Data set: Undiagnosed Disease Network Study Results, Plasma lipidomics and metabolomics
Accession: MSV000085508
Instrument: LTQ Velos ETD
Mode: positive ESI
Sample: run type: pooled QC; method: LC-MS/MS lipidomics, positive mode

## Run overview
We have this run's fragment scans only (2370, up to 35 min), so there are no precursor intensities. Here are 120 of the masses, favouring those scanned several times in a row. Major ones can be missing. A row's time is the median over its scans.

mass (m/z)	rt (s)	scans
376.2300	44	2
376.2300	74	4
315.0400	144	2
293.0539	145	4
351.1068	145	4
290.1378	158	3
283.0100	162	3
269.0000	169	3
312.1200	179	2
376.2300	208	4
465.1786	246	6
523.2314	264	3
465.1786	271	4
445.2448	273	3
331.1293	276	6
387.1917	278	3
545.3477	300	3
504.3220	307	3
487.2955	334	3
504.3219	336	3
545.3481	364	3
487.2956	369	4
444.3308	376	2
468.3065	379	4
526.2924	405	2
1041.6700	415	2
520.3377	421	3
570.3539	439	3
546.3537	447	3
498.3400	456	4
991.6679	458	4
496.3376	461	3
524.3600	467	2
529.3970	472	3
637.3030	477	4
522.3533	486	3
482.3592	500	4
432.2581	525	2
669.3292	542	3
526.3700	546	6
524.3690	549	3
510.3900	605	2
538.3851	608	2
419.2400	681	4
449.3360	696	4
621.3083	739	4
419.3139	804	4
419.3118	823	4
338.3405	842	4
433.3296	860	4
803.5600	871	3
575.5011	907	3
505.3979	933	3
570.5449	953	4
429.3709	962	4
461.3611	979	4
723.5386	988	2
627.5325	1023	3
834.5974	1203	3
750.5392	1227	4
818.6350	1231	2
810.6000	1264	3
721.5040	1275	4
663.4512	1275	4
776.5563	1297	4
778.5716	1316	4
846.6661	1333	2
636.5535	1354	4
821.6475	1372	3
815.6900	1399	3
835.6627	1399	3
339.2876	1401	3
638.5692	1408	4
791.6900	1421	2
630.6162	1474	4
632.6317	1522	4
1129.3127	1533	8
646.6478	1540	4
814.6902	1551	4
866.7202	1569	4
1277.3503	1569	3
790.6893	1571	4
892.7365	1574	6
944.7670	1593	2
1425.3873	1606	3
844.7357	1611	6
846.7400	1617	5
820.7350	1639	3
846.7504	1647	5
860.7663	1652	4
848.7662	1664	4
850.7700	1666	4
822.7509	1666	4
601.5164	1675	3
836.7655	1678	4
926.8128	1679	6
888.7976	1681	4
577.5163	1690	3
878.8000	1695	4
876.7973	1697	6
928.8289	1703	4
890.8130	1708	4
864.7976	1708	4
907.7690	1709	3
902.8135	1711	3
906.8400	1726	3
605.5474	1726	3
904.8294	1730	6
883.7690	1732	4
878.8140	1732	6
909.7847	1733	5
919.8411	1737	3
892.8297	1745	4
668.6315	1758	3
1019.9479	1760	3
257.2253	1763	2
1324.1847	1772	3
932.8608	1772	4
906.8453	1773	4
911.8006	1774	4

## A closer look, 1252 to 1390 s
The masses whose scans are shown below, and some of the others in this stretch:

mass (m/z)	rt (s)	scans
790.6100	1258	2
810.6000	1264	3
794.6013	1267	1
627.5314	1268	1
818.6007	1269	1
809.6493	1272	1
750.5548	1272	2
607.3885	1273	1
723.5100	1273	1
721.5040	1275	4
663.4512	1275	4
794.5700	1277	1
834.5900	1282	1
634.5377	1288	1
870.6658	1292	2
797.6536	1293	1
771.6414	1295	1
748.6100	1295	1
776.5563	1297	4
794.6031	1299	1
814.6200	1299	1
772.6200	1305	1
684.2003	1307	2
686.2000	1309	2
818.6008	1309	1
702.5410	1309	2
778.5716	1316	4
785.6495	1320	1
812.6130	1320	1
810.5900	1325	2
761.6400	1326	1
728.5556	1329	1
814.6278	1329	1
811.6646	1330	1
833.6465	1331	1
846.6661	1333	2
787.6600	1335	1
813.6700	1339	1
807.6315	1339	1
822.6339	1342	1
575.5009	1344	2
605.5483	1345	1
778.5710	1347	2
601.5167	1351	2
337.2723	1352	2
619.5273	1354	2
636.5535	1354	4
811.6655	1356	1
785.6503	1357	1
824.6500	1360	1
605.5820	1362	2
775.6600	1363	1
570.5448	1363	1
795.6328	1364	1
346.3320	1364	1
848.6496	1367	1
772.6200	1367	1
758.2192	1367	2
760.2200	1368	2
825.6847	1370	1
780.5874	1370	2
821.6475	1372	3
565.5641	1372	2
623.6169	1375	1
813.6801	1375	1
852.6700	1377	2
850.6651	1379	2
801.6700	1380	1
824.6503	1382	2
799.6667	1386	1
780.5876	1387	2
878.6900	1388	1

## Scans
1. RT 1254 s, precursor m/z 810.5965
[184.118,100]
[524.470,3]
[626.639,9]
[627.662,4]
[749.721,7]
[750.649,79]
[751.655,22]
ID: Ion formula probably C46H85NO8P+. Much of the strong signal is not assigned to this ion.

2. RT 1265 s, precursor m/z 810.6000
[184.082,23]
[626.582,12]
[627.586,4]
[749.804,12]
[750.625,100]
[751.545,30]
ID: The ion is C46H85NO8P+. A better scan would help confirm this.

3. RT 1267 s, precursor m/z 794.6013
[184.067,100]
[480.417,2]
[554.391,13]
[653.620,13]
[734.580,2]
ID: Ion formula probably C46H85NO7P+. Much of the strong signal is not assigned to this ion.

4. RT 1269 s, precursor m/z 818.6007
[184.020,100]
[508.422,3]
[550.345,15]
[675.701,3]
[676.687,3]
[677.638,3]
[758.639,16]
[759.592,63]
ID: Ion formula probably C48H85NO7P+. A better scan would help confirm this. Much of the strong signal is not assigned to this ion.

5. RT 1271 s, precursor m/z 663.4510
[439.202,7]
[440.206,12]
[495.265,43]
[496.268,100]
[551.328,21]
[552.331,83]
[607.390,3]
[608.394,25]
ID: Likely Tris(2,4-di-tert-butylphenyl)phosphate, CC(C)(C)c1ccc(OP(=O)(Oc2ccc(C(C)(C)C)cc2C(C)(C)C)Oc2ccc(C(C)(C)C)cc2C(C)(C)C)c(C(C)(C)C)c1 (C42H63O4P, [M+H]+).

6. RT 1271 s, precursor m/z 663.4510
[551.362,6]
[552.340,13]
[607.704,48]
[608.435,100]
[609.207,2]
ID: Likely Tris(2,4-di-tert-butylphenyl)phosphate, CC(C)(C)c1ccc(OP(=O)(Oc2ccc(C(C)(C)C)cc2C(C)(C)C)Oc2ccc(C(C)(C)C)cc2C(C)(C)C)c(C(C)(C)C)c1 (C42H63O4P, [M+H]+). Class: Organic phosphoric acids and derivatives. A better scan would help confirm this.
Peaks: 551.362 C35H52O3P+ (C7H12O lost); 608.435 C39H61O3P+•
Candidates for C42H63O4P [M+H]+, with the chance of each: Tris(2,4-di-tert-butylphenyl)phosphate, CC(C)(C)c1ccc(OP(=O)(Oc2ccc(C(C)(C)C)cc2C(C)(C)C)Oc2ccc(C(C)(C)C)cc2C(C)(C)C)c(C(C)(C)C)c1: 0.77; something else: 0.23

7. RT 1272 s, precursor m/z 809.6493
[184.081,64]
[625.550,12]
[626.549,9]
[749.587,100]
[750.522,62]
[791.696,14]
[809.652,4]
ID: Ion formula probably C47H90N2O6P+. A better scan would help confirm this.

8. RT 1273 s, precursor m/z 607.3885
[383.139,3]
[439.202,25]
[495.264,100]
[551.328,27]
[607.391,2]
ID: C38H56O4P+; most likely C38H55O4P as [M+H]+. No structure assigned. Class: Organic phosphoric acids and derivatives.
Peaks: 439.202 C26H32O4P+ (C12H24 lost); 495.264 C30H40O4P+ (C8H16 lost); 551.328 C34H48O4P+ (C4H8 lost); 607.391 C38H56O4P+ (precursor)
Candidates for C38H55O4P [M+H]+, with the chance of each: CC(C)(C)c1ccc(OP(=O)(Oc2ccc(C(C)(C)C)cc2C(C)(C)C)Oc2ccc(C(C)(C)C)cc2C(C)(C)C)cc1 (in silico): 0.16; (2-tert-butylphenyl) bis(2,4-ditert-butylphenyl) phosphate, CC(C)(C)c1ccc(OP(=O)(Oc2ccccc2C(C)(C)C)Oc2ccc(C(C)(C)C)cc2C(C)(C)C)c(C(C)(C)C)c1: 0.04; something else: 0.80

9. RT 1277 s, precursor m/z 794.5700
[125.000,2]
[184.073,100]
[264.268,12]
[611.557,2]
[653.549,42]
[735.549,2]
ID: The ion is C45H81NO8P+. Class: Glycerophospholipids.
Peaks: 184.073 C5H15NO4P+; 264.268 C18H34N+; 653.549 C43H73O4+ (C2H8NO4P lost)

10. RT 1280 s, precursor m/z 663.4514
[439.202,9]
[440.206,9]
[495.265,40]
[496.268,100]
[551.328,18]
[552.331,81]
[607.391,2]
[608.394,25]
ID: Likely Tris(2,4-di-tert-butylphenyl)phosphate, CC(C)(C)c1ccc(OP(=O)(Oc2ccc(C(C)(C)C)cc2C(C)(C)C)Oc2ccc(C(C)(C)C)cc2C(C)(C)C)c(C(C)(C)C)c1 (C42H63O4P, [M+H]+).

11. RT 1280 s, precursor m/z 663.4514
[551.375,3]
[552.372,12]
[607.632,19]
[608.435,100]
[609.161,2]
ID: Likely Tris(2,4-di-tert-butylphenyl)phosphate, CC(C)(C)c1ccc(OP(=O)(Oc2ccc(C(C)(C)C)cc2C(C)(C)C)Oc2ccc(C(C)(C)C)cc2C(C)(C)C)c(C(C)(C)C)c1 (C42H63O4P, [M+H]+). A better scan would help confirm this.
Peaks: 552.372 C35H53O3P+•; 608.435 C39H61O3P+•
Candidates for C42H63O4P [M+H]+, with the chance of each: Tris(2,4-di-tert-butylphenyl)phosphate, CC(C)(C)c1ccc(OP(=O)(Oc2ccc(C(C)(C)C)cc2C(C)(C)C)Oc2ccc(C(C)(C)C)cc2C(C)(C)C)c(C(C)(C)C)c1: 0.77; something else: 0.23

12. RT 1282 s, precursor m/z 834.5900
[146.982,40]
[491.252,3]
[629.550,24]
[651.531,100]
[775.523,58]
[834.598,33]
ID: Ion formula probably C46H86NNaO8P+. Class: Glycerophospholipids.
Peaks: 146.982 C2H5NaO4P+; 629.550 C41H73O4+; 775.523 C43H77NaO8P+ (C3H9N lost); 834.598 C46H86NNaO8P+ (precursor)

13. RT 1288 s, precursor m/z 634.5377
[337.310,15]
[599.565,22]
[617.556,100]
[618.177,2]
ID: Ion formula probably C39H72NO5+. Much of the strong signal is not assigned to this ion.

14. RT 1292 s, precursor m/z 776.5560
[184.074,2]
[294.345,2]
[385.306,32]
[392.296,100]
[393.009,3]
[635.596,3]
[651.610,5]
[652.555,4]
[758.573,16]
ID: Ion formula probably C45H79NO7P+. A better scan would help confirm this.

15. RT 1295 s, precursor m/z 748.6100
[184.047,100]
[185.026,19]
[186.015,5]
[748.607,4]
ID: Ion formula probably C42H85NO7P+. The selected precursor is its M+2 isotope peak.

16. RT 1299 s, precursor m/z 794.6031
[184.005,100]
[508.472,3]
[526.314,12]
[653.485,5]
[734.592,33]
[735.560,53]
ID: Ion formula probably C46H85NO7P+. A better scan would help confirm this. Much of the strong signal is not assigned to this ion.

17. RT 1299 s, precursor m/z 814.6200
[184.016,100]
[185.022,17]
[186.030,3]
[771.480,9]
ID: Ion formula probably C46H87NO8P+. The selected precursor is its M+2 isotope peak.

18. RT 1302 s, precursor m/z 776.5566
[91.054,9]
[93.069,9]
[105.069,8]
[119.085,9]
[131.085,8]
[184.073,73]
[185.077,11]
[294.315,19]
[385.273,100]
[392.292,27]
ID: The ion is C45H79NO7P+.
Peaks: 91.054 C7H7+; 93.069 C7H9+; 105.069 C8H9+; 119.085 C9H11+; 131.085 C10H11+; 184.073 C5H15NO4P+; 294.315 C20H40N+; 385.273 C25H37O3+; 392.292 C20H43NO4P+

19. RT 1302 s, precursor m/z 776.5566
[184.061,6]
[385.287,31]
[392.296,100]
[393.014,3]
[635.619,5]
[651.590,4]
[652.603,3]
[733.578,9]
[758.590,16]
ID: Ion formula probably C45H79NO7P+. A better scan would help confirm this.

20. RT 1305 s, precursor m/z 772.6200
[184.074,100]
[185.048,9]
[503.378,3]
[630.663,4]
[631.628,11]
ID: Level 3: PC O-36:2 | C44H86NO7P | [M+H]+.

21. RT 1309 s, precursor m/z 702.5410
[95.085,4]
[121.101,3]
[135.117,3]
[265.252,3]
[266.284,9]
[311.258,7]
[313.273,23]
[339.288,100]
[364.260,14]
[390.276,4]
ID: C39H77NO7P+; most likely C39H76NO7P as [M+H]+. No structure assigned. Class: Glycerophospholipids.
Peaks: 266.284 C18H36N+; 311.258 C19H35O3+; 313.273 C19H37O3+; 339.288 C21H39O3+; 364.260 C18H39NO4P+

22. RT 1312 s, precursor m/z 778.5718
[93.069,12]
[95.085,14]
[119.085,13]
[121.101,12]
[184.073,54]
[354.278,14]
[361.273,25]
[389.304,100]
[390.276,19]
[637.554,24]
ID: The ion is C45H81NO7P+. Class: Glycerophospholipids.
Peaks: 93.069 C7H9+; 95.085 C7H11+; 119.085 C9H11+; 121.101 C9H13+; 184.073 C5H15NO4P+; 354.278 C24H36NO+; 361.273 C23H37O3+; 389.304 C25H41O3+; 390.276 C20H41NO4P+; 637.554 C43H73O3+ (C2H8NO4P lost)

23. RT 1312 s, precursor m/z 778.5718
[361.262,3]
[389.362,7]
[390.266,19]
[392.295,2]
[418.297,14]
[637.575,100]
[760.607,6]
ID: Ion formula probably C45H81NO7P+. A better scan would help confirm this.

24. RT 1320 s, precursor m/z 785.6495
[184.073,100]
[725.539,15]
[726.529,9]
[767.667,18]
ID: Level 3: SM 40:2;O2 | C45H89N2O6P | [M+H]+.
Peaks: 184.073 C5H15NO4P+

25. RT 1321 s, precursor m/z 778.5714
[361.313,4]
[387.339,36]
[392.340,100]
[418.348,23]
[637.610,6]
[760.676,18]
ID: The ion is C45H81NO7P+. Class: Glycerophospholipids. A better scan would help confirm this.

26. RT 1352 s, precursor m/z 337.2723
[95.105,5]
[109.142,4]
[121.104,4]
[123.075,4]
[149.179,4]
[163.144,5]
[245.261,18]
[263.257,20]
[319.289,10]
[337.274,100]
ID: Ion formula probably C21H37O3+. A better scan would help confirm this.

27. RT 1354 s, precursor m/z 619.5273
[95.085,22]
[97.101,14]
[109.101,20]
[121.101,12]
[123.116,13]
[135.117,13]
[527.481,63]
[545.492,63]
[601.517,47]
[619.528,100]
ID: C39H71O5+; most likely C39H70O5 as [M+H]+. No structure assigned.
Peaks: 95.085 C7H11+; 97.101 C7H13+; 109.101 C8H13+; 121.101 C9H13+; 123.116 C9H15+; 135.117 C10H15+; 527.481 C36H63O2+ (C3H8O3 lost); 545.492 C36H65O3+ (C3H6O2 lost); 601.517 C39H69O4+ (H2O lost); 619.528 C39H71O5+ (precursor)

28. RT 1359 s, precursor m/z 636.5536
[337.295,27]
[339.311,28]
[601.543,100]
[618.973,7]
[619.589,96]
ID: Comes out with scan 27, and together they fit one molecule, C39H70O5, as [M+H]+ there and [M+NH4]+ here. The ion is then C39H74NO5+.
Peaks: 601.543 C39H71NO3+•

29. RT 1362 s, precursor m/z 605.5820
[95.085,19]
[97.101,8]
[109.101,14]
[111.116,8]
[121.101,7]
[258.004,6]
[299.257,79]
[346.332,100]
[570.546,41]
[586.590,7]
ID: Reads as inorganic or metal-containing ion. A better scan would help confirm this.

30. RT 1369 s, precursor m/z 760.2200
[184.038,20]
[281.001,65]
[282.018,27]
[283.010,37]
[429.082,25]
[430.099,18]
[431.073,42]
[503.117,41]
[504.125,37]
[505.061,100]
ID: Reads as siloxane background ion. A better scan would help confirm this.

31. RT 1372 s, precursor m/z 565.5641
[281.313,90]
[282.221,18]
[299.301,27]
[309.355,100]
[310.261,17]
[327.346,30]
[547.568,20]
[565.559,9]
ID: The ion is C36H73N2O2+. A better scan would help confirm this. Much of the strong signal is not assigned to this ion.

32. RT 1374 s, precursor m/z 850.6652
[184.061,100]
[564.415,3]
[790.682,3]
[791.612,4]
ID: Ion formula probably C50H93NO7P+. A better scan would help confirm this.

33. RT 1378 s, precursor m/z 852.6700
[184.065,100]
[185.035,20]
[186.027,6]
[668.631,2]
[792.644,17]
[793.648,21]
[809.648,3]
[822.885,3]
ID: A weak lead: PC 42:3, C50H94NO8P, [M+H-H2O]+. The selected precursor is its M+2 isotope peak.

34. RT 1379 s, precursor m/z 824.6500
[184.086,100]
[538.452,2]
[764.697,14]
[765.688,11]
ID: Ion formula probably C48H91NO7P+. A better scan would help confirm this.

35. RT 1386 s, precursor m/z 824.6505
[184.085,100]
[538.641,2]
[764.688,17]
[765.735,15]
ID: The ion is C48H91NO7P+. Class: Glycerophospholipids. A better scan would help confirm this.

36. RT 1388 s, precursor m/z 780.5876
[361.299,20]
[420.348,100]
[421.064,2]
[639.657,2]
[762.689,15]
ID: Ion formula probably C45H83NO7P+. A better scan would help confirm this.

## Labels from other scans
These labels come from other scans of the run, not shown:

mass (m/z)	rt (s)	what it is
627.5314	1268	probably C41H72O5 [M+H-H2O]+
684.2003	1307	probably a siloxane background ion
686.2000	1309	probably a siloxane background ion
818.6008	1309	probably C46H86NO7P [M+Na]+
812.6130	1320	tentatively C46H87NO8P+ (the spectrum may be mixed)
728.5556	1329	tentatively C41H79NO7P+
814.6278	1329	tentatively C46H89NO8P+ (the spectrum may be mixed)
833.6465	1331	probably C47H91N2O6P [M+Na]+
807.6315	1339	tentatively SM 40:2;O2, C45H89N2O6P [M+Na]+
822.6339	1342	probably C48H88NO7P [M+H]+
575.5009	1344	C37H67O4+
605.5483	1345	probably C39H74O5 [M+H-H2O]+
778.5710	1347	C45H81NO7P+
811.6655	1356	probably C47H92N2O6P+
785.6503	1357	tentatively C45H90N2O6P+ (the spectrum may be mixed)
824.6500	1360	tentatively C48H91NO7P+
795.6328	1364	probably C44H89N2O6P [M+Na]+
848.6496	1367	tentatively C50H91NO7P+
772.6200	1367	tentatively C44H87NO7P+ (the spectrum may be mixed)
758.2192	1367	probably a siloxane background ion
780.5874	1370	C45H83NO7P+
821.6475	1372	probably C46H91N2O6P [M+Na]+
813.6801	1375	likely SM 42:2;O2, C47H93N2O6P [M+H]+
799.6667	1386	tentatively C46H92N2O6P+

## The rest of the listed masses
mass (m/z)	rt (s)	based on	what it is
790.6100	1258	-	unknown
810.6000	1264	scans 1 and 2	tentatively C46H85NO8P+ (the spectrum may be mixed)
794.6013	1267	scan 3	tentatively C46H85NO7P+ (the spectrum may be mixed)
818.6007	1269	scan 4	tentatively C48H85NO7P+ (the spectrum may be mixed)
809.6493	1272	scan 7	tentatively C47H90N2O6P+
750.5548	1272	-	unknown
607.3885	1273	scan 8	probably C38H55O4P [M+H]+
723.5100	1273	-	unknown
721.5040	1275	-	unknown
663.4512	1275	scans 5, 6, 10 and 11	likely Tris(2,4-di-tert-butylphenyl)phosphate, C42H63O4P [M+H]+, usually a lab contaminant
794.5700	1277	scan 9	C45H81NO8P+
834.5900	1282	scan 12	tentatively C46H86NNaO8P+
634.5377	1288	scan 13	tentatively C39H72NO5+ (the spectrum may be mixed)
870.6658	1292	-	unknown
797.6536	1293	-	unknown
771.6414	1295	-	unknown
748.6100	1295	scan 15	perhaps an isotope peak of C42H85NO7P+
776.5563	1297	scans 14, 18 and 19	tentatively C45H79NO7P+
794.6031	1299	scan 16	tentatively C46H85NO7P+ (the spectrum may be mixed)
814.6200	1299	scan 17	perhaps an isotope peak of C46H87NO8P+
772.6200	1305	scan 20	PC O-36:2, C44H86NO7P [M+H]+
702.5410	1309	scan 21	probably C39H76NO7P [M+H]+
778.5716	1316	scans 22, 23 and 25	C45H81NO7P+
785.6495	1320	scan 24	SM 40:2;O2, C45H89N2O6P [M+H]+
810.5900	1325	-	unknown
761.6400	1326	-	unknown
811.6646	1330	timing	probably [M+H]+ of the molecule that gives 833.6465 (C47H91N2O6P)
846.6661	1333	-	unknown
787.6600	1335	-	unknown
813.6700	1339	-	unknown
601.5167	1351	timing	probably [M+H-H2O]+ of the molecule that gives 619.5273 (C39H70O5)
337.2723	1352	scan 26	tentatively C21H37O3+
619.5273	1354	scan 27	probably C39H70O5 [M+H]+
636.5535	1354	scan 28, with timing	probably [M+NH4]+ of the molecule that gives 619.5273 (C39H70O5)
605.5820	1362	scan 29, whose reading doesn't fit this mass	unknown
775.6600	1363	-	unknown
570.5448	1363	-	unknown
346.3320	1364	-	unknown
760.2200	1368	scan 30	probably a siloxane background ion
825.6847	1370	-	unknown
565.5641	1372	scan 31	probably C36H73N2O2+ (the spectrum may be mixed)
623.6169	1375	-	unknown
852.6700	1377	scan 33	perhaps an isotope peak of C50H93NO7P+
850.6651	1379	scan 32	tentatively C50H93NO7P+
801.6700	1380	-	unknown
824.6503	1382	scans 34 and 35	tentatively C48H91NO7P+
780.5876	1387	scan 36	tentatively C45H83NO7P+
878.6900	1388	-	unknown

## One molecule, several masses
- At 1331 s, 2 masses probably come from one molecule, C47H91N2O6P: 833.6465 [M+Na]+ and 811.6646 [M+H]+.
- At 1354 s, 3 masses probably come from one molecule, C39H70O5: 619.5273 [M+H]+, 636.5535 [M+NH4]+ and 601.5167 [M+H-H2O]+.